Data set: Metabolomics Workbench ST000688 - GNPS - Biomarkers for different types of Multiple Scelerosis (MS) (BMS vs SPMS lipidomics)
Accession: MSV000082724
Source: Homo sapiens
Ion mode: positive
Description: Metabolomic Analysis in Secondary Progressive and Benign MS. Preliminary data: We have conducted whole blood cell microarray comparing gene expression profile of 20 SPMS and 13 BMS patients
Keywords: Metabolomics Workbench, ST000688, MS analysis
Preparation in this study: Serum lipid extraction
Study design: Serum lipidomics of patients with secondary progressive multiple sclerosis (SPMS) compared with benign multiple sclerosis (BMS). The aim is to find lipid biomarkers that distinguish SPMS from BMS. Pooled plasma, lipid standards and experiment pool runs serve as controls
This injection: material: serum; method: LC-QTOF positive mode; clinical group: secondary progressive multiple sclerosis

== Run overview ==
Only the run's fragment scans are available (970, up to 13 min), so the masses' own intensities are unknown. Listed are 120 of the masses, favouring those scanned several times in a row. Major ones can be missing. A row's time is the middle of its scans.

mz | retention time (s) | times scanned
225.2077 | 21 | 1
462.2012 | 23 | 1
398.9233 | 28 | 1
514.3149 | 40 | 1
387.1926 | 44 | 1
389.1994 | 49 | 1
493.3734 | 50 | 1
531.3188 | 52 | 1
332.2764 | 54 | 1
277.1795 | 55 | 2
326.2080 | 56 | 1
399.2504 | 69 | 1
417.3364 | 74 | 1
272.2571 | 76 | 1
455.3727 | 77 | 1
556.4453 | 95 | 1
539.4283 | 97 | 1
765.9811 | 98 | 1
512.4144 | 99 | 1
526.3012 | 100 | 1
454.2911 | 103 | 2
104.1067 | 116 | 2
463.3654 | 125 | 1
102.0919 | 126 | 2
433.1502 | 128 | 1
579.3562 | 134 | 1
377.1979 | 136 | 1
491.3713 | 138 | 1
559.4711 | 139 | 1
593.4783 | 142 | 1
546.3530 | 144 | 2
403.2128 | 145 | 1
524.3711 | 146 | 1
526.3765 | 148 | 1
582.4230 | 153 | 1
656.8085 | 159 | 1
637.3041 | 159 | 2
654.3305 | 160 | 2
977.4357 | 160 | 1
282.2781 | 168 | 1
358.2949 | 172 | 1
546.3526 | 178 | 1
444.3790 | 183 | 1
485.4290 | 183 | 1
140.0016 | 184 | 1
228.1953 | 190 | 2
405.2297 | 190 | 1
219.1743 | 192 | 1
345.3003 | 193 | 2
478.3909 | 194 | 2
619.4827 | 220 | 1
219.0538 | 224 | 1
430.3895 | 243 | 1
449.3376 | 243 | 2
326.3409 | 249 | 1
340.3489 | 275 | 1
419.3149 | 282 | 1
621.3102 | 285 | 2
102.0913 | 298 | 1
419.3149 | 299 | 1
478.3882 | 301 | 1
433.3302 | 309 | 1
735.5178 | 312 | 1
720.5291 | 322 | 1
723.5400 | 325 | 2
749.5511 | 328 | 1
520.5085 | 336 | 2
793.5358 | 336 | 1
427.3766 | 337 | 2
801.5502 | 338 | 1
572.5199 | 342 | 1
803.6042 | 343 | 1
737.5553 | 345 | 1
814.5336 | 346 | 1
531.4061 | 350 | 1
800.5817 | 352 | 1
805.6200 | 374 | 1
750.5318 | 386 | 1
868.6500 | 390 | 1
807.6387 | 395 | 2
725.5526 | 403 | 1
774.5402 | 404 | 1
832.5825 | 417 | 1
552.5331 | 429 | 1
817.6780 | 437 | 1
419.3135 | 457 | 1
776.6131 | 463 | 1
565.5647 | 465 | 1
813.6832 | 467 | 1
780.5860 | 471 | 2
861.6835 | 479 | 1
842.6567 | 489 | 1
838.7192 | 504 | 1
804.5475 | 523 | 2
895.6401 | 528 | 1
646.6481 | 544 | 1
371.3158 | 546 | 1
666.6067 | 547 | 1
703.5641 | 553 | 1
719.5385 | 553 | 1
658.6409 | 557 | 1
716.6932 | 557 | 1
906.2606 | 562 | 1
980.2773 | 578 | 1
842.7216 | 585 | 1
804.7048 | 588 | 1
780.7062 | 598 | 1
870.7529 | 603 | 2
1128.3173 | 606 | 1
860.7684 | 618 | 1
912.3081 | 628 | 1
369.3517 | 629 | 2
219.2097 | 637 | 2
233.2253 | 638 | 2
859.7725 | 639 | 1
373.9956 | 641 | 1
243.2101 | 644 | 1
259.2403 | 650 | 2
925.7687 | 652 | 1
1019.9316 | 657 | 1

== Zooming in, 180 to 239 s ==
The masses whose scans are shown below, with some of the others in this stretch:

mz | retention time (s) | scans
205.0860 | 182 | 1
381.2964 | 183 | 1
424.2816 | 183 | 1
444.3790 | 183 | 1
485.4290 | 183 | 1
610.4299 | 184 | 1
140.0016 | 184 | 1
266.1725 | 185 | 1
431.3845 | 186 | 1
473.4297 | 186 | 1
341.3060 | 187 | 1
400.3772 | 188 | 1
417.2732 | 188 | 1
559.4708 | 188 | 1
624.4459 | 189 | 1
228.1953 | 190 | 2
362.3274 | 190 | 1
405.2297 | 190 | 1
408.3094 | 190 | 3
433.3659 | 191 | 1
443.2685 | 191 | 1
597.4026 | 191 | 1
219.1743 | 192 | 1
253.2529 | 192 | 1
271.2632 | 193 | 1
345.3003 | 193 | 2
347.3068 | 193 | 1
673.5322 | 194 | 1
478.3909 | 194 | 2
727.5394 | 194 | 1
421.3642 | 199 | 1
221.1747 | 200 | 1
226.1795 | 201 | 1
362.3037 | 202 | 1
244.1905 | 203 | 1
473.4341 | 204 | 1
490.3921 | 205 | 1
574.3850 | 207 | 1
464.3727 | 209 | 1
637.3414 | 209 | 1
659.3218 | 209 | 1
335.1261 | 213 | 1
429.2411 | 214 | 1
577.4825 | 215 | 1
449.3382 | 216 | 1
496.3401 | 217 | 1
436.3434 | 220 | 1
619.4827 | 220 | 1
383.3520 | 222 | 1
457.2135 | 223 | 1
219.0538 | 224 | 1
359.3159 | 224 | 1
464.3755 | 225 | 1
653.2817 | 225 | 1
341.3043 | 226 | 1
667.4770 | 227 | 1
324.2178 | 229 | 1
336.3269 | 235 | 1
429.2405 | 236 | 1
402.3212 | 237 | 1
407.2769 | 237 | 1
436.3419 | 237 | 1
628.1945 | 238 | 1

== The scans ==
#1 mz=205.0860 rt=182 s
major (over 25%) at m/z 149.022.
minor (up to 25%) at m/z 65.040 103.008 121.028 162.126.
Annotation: C12H13O3+; most likely C12H12O3 as [M+H]+. No structure assigned. Estimated probability 0.77.
Peak formulas, by exact mass: m/z 149.022 C8H5O3+ (loss of C4H8) | m/z 121.028 C7H5O2+ (loss of C5H8O)
Candidates for C12H14O4 [M+H-H2O]+, with the chance of each: Diethyl phthalate, CCOC(=O)c1ccccc1C(=O)OCC, p=0.11 | Monobutyl phthalate, CCCCOC(=O)c1ccccc1C(=O)O, p=0.03 | none of these, p=0.86

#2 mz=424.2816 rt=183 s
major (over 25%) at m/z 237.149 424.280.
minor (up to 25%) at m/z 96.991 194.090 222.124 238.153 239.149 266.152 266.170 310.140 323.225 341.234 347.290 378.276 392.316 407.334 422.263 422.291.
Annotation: Tentative formulas, best first: C22H38N3O5+, score 0.15. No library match.

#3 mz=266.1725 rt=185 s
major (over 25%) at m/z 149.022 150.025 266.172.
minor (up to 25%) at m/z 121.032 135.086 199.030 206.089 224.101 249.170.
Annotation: Composition C13H25NNaO3+; not identified further. This ion alone may not settle the call.

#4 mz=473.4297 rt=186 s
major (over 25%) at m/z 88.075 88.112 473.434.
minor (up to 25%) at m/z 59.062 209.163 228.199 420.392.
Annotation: Small ions: 88.112 C5H14N+, 88.075 C4H10NO+. Tentative formulas, best first: C27H57N2O4+, score 0.13. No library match.

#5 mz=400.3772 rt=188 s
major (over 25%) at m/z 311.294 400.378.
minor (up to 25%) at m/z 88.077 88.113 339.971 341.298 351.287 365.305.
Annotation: Best ion formula, uncertain: C24H50NO3+. Estimated probability 0.72.
Peak formulas, by exact mass: m/z 400.378 precursor | m/z 311.294 C20H39O2+ (loss of C4H11NO) | m/z 88.113 C5H14N+
Candidates for C24H50NO3 [M]+, with the chance of each: 2-hydroxyethyl-dimethyl-(2-octadecanoyloxyethyl)azanium, CCCCCCCCCCCCCCCCCC(=O)OCC[N+](C)(C)CCO, p=0.14 | none of these, p=0.86

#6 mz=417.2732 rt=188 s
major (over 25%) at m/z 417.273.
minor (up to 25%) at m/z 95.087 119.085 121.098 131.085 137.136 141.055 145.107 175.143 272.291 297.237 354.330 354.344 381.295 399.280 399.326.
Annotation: Mass differences fit HCl to 381.295. Small ions: 141.055 C7H9O3+, 131.085 C10H11+, 119.085 C9H11+. No confident formula. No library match.

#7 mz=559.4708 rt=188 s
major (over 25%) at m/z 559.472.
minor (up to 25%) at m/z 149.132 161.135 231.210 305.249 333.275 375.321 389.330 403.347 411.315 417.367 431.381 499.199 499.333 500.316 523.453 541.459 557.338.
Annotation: Best ion formula, uncertain: C36H63O4+.

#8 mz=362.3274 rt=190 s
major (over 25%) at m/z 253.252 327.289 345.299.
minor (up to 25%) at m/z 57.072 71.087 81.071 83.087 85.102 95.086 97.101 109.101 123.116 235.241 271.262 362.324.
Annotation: Likely the lipid MG 17:0 (C20H40O4, [M+NH4]+). Estimated probability 0.83.
Peak formulas, by exact mass: m/z 362.324 precursor | m/z 345.299 C20H41O4+ (loss of NH3) | m/z 327.289 C20H39O3+ (loss of H2O + NH3) | m/z 271.262 C17H35O2+ (loss of C3H9NO2) | m/z 253.252 C17H33O+ | m/z 95.086 C7H11+

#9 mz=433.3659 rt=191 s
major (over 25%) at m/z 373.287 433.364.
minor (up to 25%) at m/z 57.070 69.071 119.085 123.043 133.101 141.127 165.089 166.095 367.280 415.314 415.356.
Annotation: Mass differences fit H2O to 415.356. Small ions: 133.101 C10H13+, 119.085 C9H11+. No confident formula. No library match.

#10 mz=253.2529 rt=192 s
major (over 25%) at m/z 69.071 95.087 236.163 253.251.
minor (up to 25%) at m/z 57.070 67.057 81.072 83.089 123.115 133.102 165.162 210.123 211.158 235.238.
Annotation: Best ion formula, uncertain: C17H33O+.

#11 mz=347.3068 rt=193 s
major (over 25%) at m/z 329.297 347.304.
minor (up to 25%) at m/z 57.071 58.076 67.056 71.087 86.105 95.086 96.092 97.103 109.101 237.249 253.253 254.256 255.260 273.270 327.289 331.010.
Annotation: Mass differences fit H2O to 329.297. Tentative formulas, best first: C22H39N2O+, score 0.61; C20H44O2P+, score 0.14. Top candidate: [M+H]+ of C22H38N2O. If C22H39N2O+: fragments: 329.297 C22H37N2+, 253.253 C17H33O+, 109.101 C8H13+, 95.086 C7H11+. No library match.

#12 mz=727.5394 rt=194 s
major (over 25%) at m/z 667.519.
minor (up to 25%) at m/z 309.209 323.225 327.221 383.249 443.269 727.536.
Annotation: Mass differences fit C2H4O2 to 667.519. Tentative formulas, best first: C40H76N2O7P+, score 0.09. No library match.

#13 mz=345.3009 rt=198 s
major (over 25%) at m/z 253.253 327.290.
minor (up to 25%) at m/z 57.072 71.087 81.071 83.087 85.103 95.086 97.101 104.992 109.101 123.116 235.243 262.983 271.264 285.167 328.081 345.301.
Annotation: Appears at about the same time as scan 8, and the two masses fit one molecule, C20H40O4, as [M+NH4]+ there and [M+H]+ here. Tentatively the lipid MG 17:0 (C20H40O4, [M+H]+). Estimated probability 0.62.
Peak formulas, by exact mass: m/z 345.301 precursor | m/z 327.290 C20H39O3+ (loss of H2O) | m/z 271.264 C17H35O2+ (loss of C3H6O2) | m/z 253.253 C17H33O+ (loss of C3H8O3) | m/z 109.101 C8H13+ | m/z 95.086 C7H11+

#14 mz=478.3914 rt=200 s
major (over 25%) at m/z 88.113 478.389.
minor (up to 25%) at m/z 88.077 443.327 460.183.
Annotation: Best ion formula, uncertain: C29H52NO4+. Estimated probability 0.87.
Peak formulas, by exact mass: m/z 478.389 precursor | m/z 88.113 C5H14N+ | m/z 88.077 C4H10NO+

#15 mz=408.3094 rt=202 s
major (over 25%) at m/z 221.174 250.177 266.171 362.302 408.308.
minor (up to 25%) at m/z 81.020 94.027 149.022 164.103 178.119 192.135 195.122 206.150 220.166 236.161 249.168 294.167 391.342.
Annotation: Composition C24H42NO4+; not identified further. A better scan would help confirm this.

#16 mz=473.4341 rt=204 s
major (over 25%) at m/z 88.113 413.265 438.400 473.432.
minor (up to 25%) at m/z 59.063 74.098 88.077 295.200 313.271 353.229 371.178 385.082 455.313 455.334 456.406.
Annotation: Mass differences fit H2O + NH3 to 438.400. Small ions: 88.113 C5H14N+, 88.077 C4H10NO+. No confident formula. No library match.

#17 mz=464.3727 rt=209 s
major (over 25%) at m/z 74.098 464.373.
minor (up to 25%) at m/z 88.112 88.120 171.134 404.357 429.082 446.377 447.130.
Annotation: Best ion formula, uncertain: C28H50NO4+. A better scan would help confirm this.

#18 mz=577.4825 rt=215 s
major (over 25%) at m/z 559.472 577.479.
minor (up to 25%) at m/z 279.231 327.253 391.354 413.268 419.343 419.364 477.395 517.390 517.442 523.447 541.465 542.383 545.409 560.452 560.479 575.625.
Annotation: C36H65O5+; most likely C36H64O5 as [M+H]+. No structure assigned. Estimated probability 0.77.
Peak formulas, by exact mass: m/z 577.479 precursor | m/z 560.479 C36H64O4+• | m/z 559.472 C36H63O4+ (loss of H2O) | m/z 541.465 C36H61O3+ (loss of 2 H2O) | m/z 477.395 C30H53O4+ | m/z 279.231 C18H31O2+

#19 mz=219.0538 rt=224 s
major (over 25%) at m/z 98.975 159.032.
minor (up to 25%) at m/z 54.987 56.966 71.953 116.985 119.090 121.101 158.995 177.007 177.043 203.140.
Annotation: Reads as metal adduct ion. Estimated probability 0.60.

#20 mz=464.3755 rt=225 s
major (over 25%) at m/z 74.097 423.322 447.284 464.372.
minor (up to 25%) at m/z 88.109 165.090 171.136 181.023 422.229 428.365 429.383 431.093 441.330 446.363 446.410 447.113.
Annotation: Best ion formula, uncertain: C28H50NO4+. A better scan would help confirm this.

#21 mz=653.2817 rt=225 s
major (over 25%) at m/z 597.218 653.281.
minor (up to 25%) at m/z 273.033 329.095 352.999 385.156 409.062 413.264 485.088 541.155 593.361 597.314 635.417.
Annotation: Mass differences fit C4H8 to 597.218. Tentative formulas, best first: C36H42N2NaO8+, score 0.13. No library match.

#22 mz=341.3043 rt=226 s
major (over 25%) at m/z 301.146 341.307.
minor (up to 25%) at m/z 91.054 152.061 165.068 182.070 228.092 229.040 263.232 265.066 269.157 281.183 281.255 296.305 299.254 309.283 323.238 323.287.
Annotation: Best ion formula, uncertain: C21H41O3+. A better scan would help confirm this.

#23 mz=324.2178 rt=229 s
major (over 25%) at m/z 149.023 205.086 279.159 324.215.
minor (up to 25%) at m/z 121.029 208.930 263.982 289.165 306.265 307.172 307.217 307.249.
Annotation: Mass differences fit C2H7N to 279.159. Tentative formulas, best first: C18H30NO4+, score 0.32. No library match.

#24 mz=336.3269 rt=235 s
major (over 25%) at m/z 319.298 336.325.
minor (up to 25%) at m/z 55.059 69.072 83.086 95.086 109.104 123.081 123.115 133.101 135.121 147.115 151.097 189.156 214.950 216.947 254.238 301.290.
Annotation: Best ion formula, uncertain: C22H42NO+. Estimated probability 0.80.
Peak formulas, by exact mass: m/z 336.325 precursor | m/z 319.298 C22H39O+ (loss of NH3) | m/z 301.290 C22H37+ (loss of H2O + NH3) | m/z 133.101 C10H13+ | m/z 123.081 C8H11O+ | m/z 95.086 C7H11+ | m/z 83.086 C6H11+

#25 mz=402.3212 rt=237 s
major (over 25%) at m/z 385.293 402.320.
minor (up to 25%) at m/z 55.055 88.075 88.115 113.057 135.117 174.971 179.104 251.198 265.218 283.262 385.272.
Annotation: Best ion formula, uncertain: C22H44NO5+. This ion alone may not settle the call. Estimated probability 0.72.
Peak formulas, by exact mass: m/z 402.320 precursor | m/z 385.293 C22H41O5+ (loss of NH3) | m/z 283.262 C18H35O2+ | m/z 135.117 C10H15+

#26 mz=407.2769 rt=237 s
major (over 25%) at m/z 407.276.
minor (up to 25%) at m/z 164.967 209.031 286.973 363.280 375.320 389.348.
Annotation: Best ion formula, uncertain: C22H40NaO5+. A better scan would help confirm this.

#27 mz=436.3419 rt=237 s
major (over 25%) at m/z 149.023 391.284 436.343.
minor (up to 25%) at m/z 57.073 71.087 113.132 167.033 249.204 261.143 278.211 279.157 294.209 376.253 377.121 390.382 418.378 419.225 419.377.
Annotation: Best ion formula, uncertain: C26H46NO4+. Estimated probability 0.74. Likely class: Benzene and substituted derivatives. A better scan would help confirm this.
Peak formulas, by exact mass: m/z 436.343 precursor | m/z 391.284 C24H39O4+ (loss of C2H7N) | m/z 167.033 C8H7O4+ | m/z 149.023 C8H5O3+

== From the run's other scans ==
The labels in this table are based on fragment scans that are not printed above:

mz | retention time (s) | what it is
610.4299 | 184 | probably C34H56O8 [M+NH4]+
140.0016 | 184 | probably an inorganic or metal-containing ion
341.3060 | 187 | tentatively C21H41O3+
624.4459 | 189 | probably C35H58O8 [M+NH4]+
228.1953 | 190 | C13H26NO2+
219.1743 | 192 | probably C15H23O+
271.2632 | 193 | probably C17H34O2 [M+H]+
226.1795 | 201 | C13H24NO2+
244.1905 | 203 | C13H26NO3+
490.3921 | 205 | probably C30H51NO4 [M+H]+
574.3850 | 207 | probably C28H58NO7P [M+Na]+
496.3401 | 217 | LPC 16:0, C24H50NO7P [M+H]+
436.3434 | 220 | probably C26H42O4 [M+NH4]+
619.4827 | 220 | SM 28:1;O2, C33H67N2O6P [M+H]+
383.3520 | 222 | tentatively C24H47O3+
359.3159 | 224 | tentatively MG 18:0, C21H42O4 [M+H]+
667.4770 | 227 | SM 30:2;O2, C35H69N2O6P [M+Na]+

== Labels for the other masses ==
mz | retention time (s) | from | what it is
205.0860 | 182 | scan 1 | probably C12H12O3 [M+H]+
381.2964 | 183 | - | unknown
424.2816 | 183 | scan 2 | unknown
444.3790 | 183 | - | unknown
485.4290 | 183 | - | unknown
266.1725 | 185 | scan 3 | probably C13H25NNaO3+
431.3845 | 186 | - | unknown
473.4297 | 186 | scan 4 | unknown
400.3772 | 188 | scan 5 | tentatively C24H50NO3+
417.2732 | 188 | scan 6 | unknown
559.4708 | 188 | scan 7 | tentatively C36H63O4+
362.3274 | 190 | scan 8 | likely MG 17:0, C20H40O4 [M+NH4]+
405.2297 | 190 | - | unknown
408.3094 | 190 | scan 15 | probably C24H42NO4+
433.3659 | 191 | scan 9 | unknown
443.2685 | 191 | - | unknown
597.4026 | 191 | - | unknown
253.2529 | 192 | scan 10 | tentatively C17H33O+
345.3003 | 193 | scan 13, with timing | probably [M+H]+ of the molecule that gives 362.3274 (likely MG 17:0)
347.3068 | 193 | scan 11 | unknown
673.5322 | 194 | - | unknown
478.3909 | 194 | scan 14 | tentatively C29H52NO4+
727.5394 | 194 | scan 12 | unknown
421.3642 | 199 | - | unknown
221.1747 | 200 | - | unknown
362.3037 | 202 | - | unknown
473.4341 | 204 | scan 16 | unknown
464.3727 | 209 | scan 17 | tentatively C28H50NO4+
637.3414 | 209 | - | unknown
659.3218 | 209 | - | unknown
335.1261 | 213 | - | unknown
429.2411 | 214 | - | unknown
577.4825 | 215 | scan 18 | probably C36H64O5 [M+H]+
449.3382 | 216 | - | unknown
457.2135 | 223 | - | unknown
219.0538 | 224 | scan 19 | probably a metal adduct ion
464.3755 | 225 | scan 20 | tentatively C28H50NO4+
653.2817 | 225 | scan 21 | unknown
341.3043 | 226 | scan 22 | tentatively C21H41O3+
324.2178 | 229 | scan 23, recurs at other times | unknown (perhaps background, or a peak's tail)
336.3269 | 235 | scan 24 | tentatively C22H42NO+
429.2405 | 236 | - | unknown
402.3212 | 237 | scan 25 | tentatively C22H44NO5+
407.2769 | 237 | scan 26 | tentatively C22H40NaO5+
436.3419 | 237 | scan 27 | tentatively C26H46NO4+
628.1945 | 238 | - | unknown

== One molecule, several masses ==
- At 190 s, 2 masses probably come from one molecule, likely MG 17:0 (C20H40O4): 362.3274 [M+NH4]+ and 345.3003 [M+H]+.